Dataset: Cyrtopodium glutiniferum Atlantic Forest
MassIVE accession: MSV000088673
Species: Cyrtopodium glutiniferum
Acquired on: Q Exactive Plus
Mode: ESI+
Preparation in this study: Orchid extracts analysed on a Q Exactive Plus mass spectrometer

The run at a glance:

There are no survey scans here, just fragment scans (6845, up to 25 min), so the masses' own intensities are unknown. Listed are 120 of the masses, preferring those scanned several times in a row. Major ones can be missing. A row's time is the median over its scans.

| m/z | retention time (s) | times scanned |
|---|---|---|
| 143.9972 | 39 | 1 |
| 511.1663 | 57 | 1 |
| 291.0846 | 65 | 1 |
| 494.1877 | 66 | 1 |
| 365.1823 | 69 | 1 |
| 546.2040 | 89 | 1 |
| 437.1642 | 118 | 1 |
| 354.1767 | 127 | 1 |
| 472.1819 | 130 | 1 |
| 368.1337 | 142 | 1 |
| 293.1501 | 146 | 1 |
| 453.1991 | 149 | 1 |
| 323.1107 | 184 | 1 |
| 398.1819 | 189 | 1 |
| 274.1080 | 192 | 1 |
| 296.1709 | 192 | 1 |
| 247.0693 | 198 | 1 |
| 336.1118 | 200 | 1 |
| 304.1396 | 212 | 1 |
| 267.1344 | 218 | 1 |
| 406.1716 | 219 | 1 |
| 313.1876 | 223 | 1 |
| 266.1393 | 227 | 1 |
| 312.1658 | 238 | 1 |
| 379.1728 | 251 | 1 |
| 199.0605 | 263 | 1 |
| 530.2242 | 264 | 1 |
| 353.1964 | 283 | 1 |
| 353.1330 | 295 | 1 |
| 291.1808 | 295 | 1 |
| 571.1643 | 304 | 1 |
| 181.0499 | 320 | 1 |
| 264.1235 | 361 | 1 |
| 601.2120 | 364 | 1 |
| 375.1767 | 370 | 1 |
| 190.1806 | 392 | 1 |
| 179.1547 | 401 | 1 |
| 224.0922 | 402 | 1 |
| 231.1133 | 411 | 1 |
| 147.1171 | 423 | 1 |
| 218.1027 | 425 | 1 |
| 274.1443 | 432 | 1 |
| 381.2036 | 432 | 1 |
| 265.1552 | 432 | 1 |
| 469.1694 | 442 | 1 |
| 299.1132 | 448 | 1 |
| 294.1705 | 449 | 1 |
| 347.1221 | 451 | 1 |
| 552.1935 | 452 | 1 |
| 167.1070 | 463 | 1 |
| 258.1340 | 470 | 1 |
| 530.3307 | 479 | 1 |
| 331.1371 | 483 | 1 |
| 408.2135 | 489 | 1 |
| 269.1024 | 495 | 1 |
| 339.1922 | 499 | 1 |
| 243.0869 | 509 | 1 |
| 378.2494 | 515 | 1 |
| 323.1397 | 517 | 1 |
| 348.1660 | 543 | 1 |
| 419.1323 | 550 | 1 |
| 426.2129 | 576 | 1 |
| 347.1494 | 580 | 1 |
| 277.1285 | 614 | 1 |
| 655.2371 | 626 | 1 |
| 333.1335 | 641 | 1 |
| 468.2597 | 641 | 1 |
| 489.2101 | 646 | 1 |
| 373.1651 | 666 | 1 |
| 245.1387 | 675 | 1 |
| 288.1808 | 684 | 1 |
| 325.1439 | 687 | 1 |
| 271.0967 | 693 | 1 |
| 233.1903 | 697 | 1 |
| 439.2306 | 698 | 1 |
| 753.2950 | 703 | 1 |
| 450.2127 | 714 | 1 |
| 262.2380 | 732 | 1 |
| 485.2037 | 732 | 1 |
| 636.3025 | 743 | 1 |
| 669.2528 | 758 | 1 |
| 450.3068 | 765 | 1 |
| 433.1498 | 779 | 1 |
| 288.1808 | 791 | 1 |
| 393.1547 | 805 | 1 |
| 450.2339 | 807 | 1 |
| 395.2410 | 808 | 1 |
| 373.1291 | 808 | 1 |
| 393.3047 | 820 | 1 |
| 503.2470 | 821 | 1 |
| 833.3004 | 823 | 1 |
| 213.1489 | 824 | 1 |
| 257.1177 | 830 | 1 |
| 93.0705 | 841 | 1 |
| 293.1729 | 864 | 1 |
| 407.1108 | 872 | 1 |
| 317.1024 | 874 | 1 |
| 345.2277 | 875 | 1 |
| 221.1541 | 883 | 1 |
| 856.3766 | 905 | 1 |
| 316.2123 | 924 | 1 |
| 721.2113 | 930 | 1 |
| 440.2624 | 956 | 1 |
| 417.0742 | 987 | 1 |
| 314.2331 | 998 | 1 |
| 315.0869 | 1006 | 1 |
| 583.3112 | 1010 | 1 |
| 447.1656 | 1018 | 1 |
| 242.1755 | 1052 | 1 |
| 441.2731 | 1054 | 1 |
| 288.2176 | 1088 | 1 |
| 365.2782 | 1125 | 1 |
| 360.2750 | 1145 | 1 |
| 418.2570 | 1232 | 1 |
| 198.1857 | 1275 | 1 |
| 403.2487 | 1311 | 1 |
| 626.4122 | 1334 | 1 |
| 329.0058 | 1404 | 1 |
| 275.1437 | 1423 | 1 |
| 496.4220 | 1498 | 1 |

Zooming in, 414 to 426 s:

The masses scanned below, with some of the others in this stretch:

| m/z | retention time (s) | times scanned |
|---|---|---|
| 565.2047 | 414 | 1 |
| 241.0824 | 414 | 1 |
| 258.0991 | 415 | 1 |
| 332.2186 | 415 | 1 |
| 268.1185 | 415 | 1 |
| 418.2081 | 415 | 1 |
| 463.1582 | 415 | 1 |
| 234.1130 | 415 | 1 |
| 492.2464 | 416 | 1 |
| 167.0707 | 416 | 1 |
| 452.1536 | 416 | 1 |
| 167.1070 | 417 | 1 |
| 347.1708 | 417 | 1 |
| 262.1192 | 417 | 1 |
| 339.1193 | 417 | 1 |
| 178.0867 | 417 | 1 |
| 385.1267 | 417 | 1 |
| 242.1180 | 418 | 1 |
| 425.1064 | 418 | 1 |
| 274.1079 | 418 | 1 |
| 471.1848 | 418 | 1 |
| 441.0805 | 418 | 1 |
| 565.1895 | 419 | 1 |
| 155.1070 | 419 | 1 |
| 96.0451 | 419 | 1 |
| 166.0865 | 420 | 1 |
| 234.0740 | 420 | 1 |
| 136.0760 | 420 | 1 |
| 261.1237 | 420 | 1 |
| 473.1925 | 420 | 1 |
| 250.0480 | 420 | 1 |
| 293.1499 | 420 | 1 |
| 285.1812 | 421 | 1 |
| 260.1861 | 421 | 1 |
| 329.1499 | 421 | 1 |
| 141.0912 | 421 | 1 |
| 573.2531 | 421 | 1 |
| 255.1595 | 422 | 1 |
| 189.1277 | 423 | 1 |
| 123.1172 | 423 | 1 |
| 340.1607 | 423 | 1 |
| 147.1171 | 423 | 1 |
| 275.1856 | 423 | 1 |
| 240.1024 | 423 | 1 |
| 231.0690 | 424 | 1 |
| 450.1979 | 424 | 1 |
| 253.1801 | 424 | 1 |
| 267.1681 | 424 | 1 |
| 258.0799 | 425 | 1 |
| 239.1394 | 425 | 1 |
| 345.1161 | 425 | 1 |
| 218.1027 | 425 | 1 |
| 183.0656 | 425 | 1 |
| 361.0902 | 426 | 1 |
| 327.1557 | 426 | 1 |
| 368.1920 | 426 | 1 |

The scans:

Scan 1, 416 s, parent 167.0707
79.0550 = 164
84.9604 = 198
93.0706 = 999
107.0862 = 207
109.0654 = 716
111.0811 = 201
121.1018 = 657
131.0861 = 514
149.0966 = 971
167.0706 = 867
Ion formula C9H11O3+; adduct and structure open.
Peak assignments:
- 167.0706: C9H11O3+ precursor
- 111.0811: C7H11O+ loss of C2O2
- 109.0654: C7H9O+ loss of C2H2O2
- 93.0706: C7H9+ loss of C2H2O3
- 79.0550: C6H7+ loss of C3H4O3

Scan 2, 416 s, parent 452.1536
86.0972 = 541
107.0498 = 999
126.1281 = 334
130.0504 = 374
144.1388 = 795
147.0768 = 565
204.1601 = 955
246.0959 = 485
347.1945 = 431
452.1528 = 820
Tentative composition C19H27NNaO10+. Another ion of the same compound would help confirm this.
Peak assignments:
- 452.1528: C19H27NNaO10+ precursor
- 246.0959: C8H17NNaO6+
- 204.1601: C10H22NO3+
- 144.1388: C8H18NO+
- 130.0504: C5H8NO3+
- 126.1281: C8H16N+
- 107.0498: C7H7O+
- 86.0972: C5H12N+

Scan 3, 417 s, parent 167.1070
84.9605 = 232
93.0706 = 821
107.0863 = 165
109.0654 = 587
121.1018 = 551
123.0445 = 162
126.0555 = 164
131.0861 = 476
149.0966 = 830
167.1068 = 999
Ion formula C10H15O2+; adduct and structure open. Possibly formed in the source.
Peak assignments:
- 167.1068: C10H15O2+ precursor
- 149.0966: C10H13O+ loss of H2O
- 131.0861: C10H11+ loss of 2 H2O
- 123.0445: C7H7O2+ loss of C3H8
- 121.1018: C9H13+ loss of CH2O2
- 109.0654: C7H9O+ loss of C3H6O
- 107.0863: C8H11+ loss of C2H4O2
- 93.0706: C7H9+ loss of C3H6O2

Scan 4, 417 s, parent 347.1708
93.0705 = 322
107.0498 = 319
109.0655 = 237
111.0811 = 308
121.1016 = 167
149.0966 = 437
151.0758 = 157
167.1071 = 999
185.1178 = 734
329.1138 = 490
Ion C16H27O8+, likely [M+H]+ of C16H26O8; structure open.
Peak assignments:
- 185.1178: C10H17O3+
- 167.1071: C10H15O2+
- 151.0758: C9H11O2+
- 149.0966: C10H13O+
- 121.1016: C9H13+
- 111.0811: C7H11O+
- 109.0655: C7H9O+
- 107.0498: C7H7O+
- 93.0705: C7H9+

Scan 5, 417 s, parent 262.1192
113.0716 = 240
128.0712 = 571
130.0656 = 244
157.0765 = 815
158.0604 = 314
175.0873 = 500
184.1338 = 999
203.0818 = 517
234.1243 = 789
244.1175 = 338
Ion C13H16N3O3+, likely [M+H]+ of C13H15N3O3; structure open.
Peak assignments:
- 234.1243: C12H16N3O2+ loss of CO
- 203.0818: C11H11N2O2+ loss of C2H5NO
- 175.0873: C10H11N2O+ loss of C3H5NO2
- 158.0604: C10H8NO+
- 157.0765: C10H9N2+
- 130.0656: C9H8N+
- 128.0712: C6H10NO2+
- 113.0716: C5H9N2O+

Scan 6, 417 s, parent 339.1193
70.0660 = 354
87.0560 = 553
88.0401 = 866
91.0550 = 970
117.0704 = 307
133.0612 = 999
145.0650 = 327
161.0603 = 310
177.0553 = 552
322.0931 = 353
Ion C15H19N2O7+, likely [M+H]+ of C15H18N2O7; structure open.
Peak assignments:
- 322.0931: C15H16NO7+ loss of NH3
- 177.0553: C10H9O3+
- 161.0603: C10H9O2+
- 145.0650: C10H9O+
- 133.0612: C4H9N2O3+
- 117.0704: C9H9+
- 91.0550: C7H7+
- 88.0401: C3H6NO2+
- 87.0560: C3H7N2O+
- 70.0660: C4H8N+

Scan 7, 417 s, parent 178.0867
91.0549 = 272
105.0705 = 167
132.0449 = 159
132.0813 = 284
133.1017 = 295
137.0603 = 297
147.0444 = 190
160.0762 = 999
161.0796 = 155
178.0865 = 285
Ion formula C10H12NO2+; adduct and structure open.
Peak assignments:
- 178.0865: C10H12NO2+ precursor
- 160.0762: C10H10NO+ loss of H2O
- 147.0444: C9H7O2+ loss of CH5N
- 137.0603: C8H9O2+ loss of C2H3N
- 132.0813: C9H10N+ loss of CH2O2
- 132.0449: C8H6NO+ loss of C2H6O
- 105.0705: C8H9+ loss of C2H3NO2
- 91.0549: C7H7+ loss of C3H5NO2

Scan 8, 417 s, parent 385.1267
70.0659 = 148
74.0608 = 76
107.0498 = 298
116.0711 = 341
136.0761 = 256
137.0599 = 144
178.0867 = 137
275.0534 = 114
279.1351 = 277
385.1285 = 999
Elutes with scan 4, and the two masses fit one molecule, C16H26O8, as [M+H]+ there and [M+K]+ here. Without that clue: Fragments with one fitting formula: 136.0761 C8H10NO+, 116.0711 C5H10NO2+, 107.0498 C7H7O+, 74.0608 C3H8NO+, 70.0659 C4H8N+.

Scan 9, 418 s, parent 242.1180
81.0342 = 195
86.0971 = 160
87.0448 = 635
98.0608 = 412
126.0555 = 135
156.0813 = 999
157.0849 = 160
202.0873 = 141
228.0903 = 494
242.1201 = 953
Ion C15H16NO2+, likely [M]+ of C15H16NO2; structure open.
Peak assignments:
- 242.1201: C15H16NO2+ precursor
- 202.0873: C12H12NO2+ loss of C3H4
- 156.0813: C11H10N+ loss of C4H6O2
- 126.0555: C6H8NO2+
- 98.0608: C5H8NO+
- 87.0448: C4H7O2+
- 81.0342: C5H5O+

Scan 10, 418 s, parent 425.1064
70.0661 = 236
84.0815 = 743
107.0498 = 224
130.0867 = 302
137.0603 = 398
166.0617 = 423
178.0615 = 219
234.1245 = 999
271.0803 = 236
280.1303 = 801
Fragments with one fitting formula: 130.0867 C6H12NO2+, 107.0498 C7H7O+, 84.0815 C5H10N+.

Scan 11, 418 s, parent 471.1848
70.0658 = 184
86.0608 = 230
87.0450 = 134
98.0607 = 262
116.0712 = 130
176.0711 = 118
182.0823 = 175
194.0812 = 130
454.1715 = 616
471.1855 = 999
Fragments with one fitting formula: 116.0712 C5H10NO2+, 98.0607 C5H8NO+, 87.0450 C4H7O2+, 86.0608 C4H8NO+, 70.0658 C4H8N+.

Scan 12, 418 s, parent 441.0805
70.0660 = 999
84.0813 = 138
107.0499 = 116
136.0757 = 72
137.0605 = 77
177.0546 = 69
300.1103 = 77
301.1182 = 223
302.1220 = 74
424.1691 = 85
Fragments with one fitting formula: 137.0605 C8H9O2+, 107.0499 C7H7O+, 84.0813 C5H10N+, 70.0660 C4H8N+.

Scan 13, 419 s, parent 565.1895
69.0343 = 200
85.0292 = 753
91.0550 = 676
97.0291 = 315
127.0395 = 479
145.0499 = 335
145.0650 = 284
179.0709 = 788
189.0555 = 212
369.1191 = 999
Ion C25H34NaO13+, likely [M+Na]+ of C25H34O13; structure open. Another ion of the same compound would help confirm this.
Peak assignments:
- 369.1191: C17H21O9+
- 189.0555: C11H9O3+
- 179.0709: C10H11O3+
- 145.0650: C10H9O+
- 145.0499: C6H9O4+
- 127.0395: C6H7O3+
- 97.0291: C5H5O2+
- 91.0550: C7H7+
- 85.0292: C4H5O2+
- 69.0343: C4H5O+

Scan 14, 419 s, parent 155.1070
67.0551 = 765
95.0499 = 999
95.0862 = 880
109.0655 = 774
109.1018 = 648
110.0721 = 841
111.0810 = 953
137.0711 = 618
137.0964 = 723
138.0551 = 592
Mass differences fit H2O to 137.0964, CH2O2 to 109.1018, C2H6O to 109.0655, C2H4O2 to 95.0862. Fragments with one fitting formula: 137.0964 C9H13O+, 111.0810 C7H11O+, 110.0721 C5H8N3+, 109.1018 C8H13+, 109.0655 C7H9O+, 95.0862 C7H11+, 95.0499 C6H7O+, 67.0551 C5H7+.

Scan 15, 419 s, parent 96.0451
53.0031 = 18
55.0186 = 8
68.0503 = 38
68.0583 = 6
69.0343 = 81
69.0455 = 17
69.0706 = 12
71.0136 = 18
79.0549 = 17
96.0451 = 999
Mass differences fit HCN to 69.0343, CO to 68.0503. Fragments with one fitting formula: 69.0343 C4H5O+, 68.0503 C4H6N+, 55.0186 C3H3O+.

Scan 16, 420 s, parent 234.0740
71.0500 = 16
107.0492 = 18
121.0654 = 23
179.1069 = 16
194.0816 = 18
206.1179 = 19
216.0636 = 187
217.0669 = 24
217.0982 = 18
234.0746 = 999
Tentative composition C10H13NNaO4+.
Peak assignments:
- 234.0746: C10H13NNaO4+ precursor
- 216.0636: C10H11NNaO3+ loss of H2O
- 194.0816: C10H12NO3+ loss of HNaO
- 121.0654: C8H9O+
- 107.0492: C7H7O+
- 71.0500: C4H7O+

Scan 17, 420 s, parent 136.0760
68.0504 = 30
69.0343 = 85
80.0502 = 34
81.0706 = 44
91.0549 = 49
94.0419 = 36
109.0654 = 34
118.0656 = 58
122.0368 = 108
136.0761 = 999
Ion formula C8H10NO+; adduct and structure open.
Peak assignments:
- 136.0761: C8H10NO+ precursor
- 118.0656: C8H8N+ loss of H2O
- 109.0654: C7H9O+ loss of HCN
- 94.0419: C6H6O+•
- 91.0549: C7H7+ loss of CH3NO
- 81.0706: C6H9+ loss of C2HNO
- 80.0502: C5H6N+ loss of C3H4O
- 69.0343: C4H5O+ loss of C4H5N
- 68.0504: C4H6N+ loss of C4H4O

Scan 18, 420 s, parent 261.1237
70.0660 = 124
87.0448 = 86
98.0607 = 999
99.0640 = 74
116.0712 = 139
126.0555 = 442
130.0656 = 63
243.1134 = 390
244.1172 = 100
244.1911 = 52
Ion formula C14H17N2O3+; adduct and structure open.
Peak assignments:
- 243.1134: C14H15N2O2+ loss of H2O
- 130.0656: C9H8N+
- 126.0555: C6H8NO2+
- 116.0712: C5H10NO2+
- 98.0607: C5H8NO+
- 87.0448: C4H7O2+
- 70.0660: C4H8N+

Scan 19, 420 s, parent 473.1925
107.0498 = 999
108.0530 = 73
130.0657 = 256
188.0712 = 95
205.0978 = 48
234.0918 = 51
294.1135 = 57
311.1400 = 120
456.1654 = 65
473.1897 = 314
Tentative composition C24H29N2O8+.
Peak assignments:
- 473.1897: C24H29N2O8+ precursor
- 311.1400: C18H19N2O3+
- 294.1135: C18H16NO3+
- 234.0918: C16H12NO+
- 205.0978: C11H13N2O2+
- 188.0712: C11H10NO2+
- 130.0657: C9H8N+
- 107.0498: C7H7O+

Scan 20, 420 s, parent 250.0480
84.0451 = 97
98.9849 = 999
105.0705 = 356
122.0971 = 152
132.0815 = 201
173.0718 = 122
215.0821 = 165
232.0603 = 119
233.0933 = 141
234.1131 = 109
Tentative composition C10H13KNO4+. Another ion of the same compound would help confirm this.
Peak assignments:
- 132.0815: C9H10N+
- 122.0971: C8H12N+
- 105.0705: C8H9+
- 98.9849: C2H4KO2+
- 84.0451: C4H6NO+

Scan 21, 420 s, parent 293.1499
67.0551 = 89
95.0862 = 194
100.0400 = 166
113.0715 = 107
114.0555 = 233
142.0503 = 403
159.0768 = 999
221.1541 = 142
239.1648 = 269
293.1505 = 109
Tentative composition C15H21N2O4+.
Peak assignments:
- 293.1505: C15H21N2O4+ precursor
- 221.1541: C14H21O2+ loss of CN2O2
- 159.0768: C6H11N2O3+
- 142.0503: C6H8NO3+
- 114.0555: C5H8NO2+
- 113.0715: C5H9N2O+
- 100.0400: C4H6NO2+
- 95.0862: C7H11+
- 67.0551: C5H7+

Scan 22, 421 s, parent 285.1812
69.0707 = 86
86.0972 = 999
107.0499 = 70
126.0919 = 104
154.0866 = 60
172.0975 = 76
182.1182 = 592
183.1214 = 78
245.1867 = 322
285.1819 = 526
Ion formula C14H25N2O4+; adduct and structure open.
Peak assignments:
- 285.1819: C14H25N2O4+ precursor
- 182.1182: C10H16NO2+
- 172.0975: C8H14NO3+
- 154.0866: C8H12NO2+
- 126.0919: C7H12NO+
- 107.0499: C7H7O+
- 86.0972: C5H12N+
- 69.0707: C5H9+

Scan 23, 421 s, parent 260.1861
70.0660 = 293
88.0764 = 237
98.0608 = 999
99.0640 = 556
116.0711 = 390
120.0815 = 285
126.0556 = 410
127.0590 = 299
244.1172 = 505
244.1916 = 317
Tentative composition C13H26NO4+.
Peak assignments:
- 126.0556: C6H8NO2+
- 120.0815: C8H10N+
- 116.0711: C5H10NO2+
- 98.0608: C5H8NO+
- 88.0764: C4H10NO+
- 70.0660: C4H8N+

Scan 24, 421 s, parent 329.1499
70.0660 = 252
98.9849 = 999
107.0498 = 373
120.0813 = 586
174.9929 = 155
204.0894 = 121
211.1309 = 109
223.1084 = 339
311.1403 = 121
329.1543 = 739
Mass differences fit H2O to 311.1403. Fragments with one fitting formula: 120.0813 C8H10N+, 107.0498 C7H7O+.

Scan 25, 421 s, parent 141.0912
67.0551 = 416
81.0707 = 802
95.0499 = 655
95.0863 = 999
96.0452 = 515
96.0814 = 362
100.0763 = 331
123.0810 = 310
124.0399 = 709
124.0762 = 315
Mass differences fit H2O to 123.0810, CH2O2 to 95.0863, C2H6O to 95.0499, C2H4O2 to 81.0707. Fragments with one fitting formula: 123.0810 C8H11O+, 100.0763 C5H10NO+, 96.0814 C6H10N+, 96.0452 C5H6NO+, 95.0863 C7H11+, 95.0499 C6H7O+, 81.0707 C6H9+.

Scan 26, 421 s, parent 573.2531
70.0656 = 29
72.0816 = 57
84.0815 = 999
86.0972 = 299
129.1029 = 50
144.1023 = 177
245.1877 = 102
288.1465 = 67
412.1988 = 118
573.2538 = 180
Ranked ion formulas (unconfirmed): C23H37N6O11+, score 0.11. Fragments with one fitting formula: 144.1023 C7H14NO2+, 129.1029 C6H13N2O+, 86.0972 C5H12N+, 84.0815 C5H10N+, 72.0816 C4H10N+.

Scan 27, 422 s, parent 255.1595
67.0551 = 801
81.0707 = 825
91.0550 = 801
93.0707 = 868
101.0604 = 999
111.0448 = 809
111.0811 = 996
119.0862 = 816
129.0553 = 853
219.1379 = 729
Mass differences fit 2 H2O to 219.1379. Fragments with one fitting formula: 129.0553 C6H9O3+, 119.0862 C9H11+, 111.0811 C7H11O+, 111.0448 C6H7O2+, 101.0604 C5H9O2+, 93.0707 C7H9+, 91.0550 C7H7+, 81.0707 C6H9+, 67.0551 C5H7+.

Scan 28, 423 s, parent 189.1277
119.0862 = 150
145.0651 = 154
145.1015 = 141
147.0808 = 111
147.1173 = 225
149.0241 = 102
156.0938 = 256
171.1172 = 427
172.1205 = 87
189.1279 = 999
Ion formula C13H17O+; adduct and structure open.
Peak assignments:
- 189.1279: C13H17O+ precursor
- 171.1172: C13H15+ loss of H2O
- 156.0938: C12H12+•
- 147.1173: C11H15+ loss of C2H2O
- 147.0808: C10H11O+ loss of C3H6
- 145.1015: C11H13+ loss of C2H4O
- 145.0651: C10H9O+ loss of C3H8
- 119.0862: C9H11+ loss of C4H6O

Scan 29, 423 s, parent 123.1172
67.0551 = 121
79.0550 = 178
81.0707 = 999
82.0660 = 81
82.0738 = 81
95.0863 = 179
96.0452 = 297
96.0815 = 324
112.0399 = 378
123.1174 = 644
Ion formula C9H15+; adduct and structure open. Possibly formed in the source.
Peak assignments:
- 123.1174: C9H15+ precursor
- 95.0863: C7H11+ loss of C2H4
- 81.0707: C6H9+ loss of C3H6
- 79.0550: C6H7+ loss of C3H8
- 67.0551: C5H7+ loss of C4H8

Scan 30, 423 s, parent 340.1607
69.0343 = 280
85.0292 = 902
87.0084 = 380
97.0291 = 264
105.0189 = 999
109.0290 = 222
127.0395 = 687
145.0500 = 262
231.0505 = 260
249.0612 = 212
Ion C13H26NO9+, likely [M+NH4]+ of C13H22O9; structure open.
Possible structures for C13H22O9 [M+NH4]+ (probability):
- CCCCOC1OC(COC(=O)CC(=O)O)C(O)C(O)C1O (in silico): 0.11
- CC(C)COC1OC(COC(=O)CC(=O)O)C(O)C(O)C1O (in silico): 0.03
- something else: 0.86
Peak assignments:
- 145.0500: C6H9O4+
- 127.0395: C6H7O3+
- 109.0290: C6H5O2+
- 105.0189: C3H5O4+
- 97.0291: C5H5O2+
- 87.0084: C3H3O3+
- 85.0292: C4H5O2+
- 69.0343: C4H5O+

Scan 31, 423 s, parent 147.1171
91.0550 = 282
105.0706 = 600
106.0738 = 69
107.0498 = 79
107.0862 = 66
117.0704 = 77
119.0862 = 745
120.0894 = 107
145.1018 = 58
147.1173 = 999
Ion formula C11H15+; adduct and structure open.
Peak assignments:
- 147.1173: C11H15+ precursor
- 119.0862: C9H11+ loss of C2H4
- 117.0704: C9H9+ loss of C2H6
- 107.0862: C8H11+ loss of C3H4
- 105.0706: C8H9+ loss of C3H6
- 91.0550: C7H7+ loss of C4H8

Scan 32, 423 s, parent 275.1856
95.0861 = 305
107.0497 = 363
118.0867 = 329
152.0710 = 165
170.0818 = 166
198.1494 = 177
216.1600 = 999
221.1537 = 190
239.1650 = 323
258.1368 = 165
Ion C14H27O5+, likely [M+H]+ of C14H26O5; structure open.

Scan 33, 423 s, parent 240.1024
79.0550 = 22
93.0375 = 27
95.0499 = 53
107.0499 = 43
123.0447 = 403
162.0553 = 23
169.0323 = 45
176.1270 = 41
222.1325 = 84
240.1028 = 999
Ranked ion formulas (unconfirmed): C15H14NO2+, score 0.86. If right, neutral C15H13NO2, [M+H]+. Under C15H14NO2+: fragments: 162.0553 C9H8NO2+, 123.0447 C7H7O2+, 107.0499 C7H7O+, 95.0499 C6H7O+, 79.0550 C6H7+.

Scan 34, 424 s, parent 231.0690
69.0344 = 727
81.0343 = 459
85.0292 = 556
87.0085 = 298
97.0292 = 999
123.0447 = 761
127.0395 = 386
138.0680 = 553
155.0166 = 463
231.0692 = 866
Fragments with one fitting formula: 127.0395 C6H7O3+, 123.0447 C7H7O2+, 97.0292 C5H5O2+, 87.0085 C3H3O3+, 85.0292 C4H5O2+, 81.0343 C5H5O+, 69.0344 C4H5O+.

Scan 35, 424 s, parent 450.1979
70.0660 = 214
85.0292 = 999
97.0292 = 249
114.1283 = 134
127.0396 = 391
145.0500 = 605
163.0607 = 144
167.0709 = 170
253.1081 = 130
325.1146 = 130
Ion formula C19H32NO11+; adduct and structure open.
Peak assignments:
- 325.1146: C12H21O10+
- 253.1081: C13H17O5+
- 167.0709: C9H11O3+
- 163.0607: C6H11O5+
- 145.0500: C6H9O4+
- 127.0396: C6H7O3+
- 97.0292: C5H5O2+
- 85.0292: C4H5O2+

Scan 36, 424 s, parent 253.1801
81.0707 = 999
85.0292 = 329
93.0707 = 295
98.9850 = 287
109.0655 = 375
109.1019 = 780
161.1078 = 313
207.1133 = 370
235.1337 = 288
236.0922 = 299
Ion C15H25O3+, likely [M+H]+ of C15H24O3; structure open.
Peak assignments:
- 109.1019: C8H13+
- 109.0655: C7H9O+
- 93.0707: C7H9+
- 85.0292: C4H5O2+
- 81.0707: C6H9+

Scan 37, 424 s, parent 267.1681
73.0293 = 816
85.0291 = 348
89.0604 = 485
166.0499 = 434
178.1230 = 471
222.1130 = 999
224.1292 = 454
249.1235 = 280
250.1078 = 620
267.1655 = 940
Fragments with one fitting formula: 89.0604 C4H9O2+, 85.0291 C4H5O2+, 73.0293 C3H5O2+.

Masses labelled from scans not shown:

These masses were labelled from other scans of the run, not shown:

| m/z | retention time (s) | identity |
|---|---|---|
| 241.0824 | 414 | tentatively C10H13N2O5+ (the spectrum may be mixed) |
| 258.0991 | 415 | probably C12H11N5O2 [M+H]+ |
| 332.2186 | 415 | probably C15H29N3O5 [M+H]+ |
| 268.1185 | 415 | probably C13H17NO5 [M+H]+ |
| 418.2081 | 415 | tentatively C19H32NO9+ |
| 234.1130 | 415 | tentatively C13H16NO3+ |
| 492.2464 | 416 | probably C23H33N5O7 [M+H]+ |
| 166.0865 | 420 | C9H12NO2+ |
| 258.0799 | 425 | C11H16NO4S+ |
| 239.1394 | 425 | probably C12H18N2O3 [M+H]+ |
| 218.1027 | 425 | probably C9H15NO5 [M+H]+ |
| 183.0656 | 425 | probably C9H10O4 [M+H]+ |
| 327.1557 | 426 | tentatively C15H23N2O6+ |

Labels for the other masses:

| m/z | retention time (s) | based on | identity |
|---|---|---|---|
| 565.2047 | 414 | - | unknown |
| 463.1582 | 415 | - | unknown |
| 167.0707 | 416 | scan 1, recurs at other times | C9H11O3+ (perhaps background, or a peak's tail) |
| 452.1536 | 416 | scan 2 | tentatively C19H27NNaO10+ |
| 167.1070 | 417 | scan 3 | C10H15O2+ |
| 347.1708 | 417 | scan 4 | probably C16H26O8 [M+H]+ |
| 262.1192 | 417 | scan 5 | probably C13H15N3O3 [M+H]+ |
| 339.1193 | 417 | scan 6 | probably C15H18N2O7 [M+H]+ |
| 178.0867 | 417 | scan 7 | C10H12NO2+ |
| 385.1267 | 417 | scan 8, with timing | probably [M+K]+ of the molecule that gives 347.1708 (C16H26O8) |
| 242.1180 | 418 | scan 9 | probably C15H16NO2 [M]+ |
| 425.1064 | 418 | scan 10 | unknown |
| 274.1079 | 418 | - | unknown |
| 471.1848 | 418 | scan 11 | unknown |
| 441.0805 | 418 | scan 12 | unknown |
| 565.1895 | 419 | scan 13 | probably C25H34O13 [M+Na]+ |
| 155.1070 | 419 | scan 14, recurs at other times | unknown (perhaps background, or a peak's tail) |
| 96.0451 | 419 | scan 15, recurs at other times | unknown (perhaps background, or a peak's tail) |
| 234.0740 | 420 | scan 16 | tentatively C10H13NNaO4+ |
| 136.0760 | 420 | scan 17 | C8H10NO+ |
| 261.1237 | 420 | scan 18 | C14H17N2O3+ |
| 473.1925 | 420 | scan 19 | tentatively C24H29N2O8+ |
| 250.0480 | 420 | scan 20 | tentatively C10H13KNO4+ |
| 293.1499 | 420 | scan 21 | tentatively C15H21N2O4+ |
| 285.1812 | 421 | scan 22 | C14H25N2O4+ |
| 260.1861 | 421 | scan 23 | tentatively C13H26NO4+ |
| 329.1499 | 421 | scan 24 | unknown |
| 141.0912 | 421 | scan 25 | unknown |
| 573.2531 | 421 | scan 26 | unknown |
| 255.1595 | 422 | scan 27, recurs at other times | unknown (perhaps background, or a peak's tail) |
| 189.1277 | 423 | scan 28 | C13H17O+ |
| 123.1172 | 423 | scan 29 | probably C9H15+ |
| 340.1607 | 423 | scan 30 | probably C13H22O9 [M+NH4]+ |
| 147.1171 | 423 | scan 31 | C11H15+ |
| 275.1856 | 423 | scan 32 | probably C14H26O5 [M+H]+ |
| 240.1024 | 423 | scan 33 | unknown |
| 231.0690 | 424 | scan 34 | unknown |
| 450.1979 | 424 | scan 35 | C19H32NO11+ |
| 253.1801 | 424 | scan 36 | probably C15H24O3 [M+H]+ |
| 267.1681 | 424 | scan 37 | unknown |
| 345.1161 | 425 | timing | probably [M+Na]+ of the molecule that gives 340.1607 (C13H22O9) |
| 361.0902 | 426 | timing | probably [M+K]+ of the molecule that gives 340.1607 (C13H22O9) |
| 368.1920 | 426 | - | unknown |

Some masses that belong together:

- At 417 s, 2 masses probably come from one molecule, C16H26O8: 347.1708 [M+H]+ and 385.1267 [M+K]+.
- At 423 s, 3 masses probably come from one molecule, C13H22O9: 340.1607 [M+NH4]+, 345.1161 [M+Na]+ and 361.0902 [M+K]+.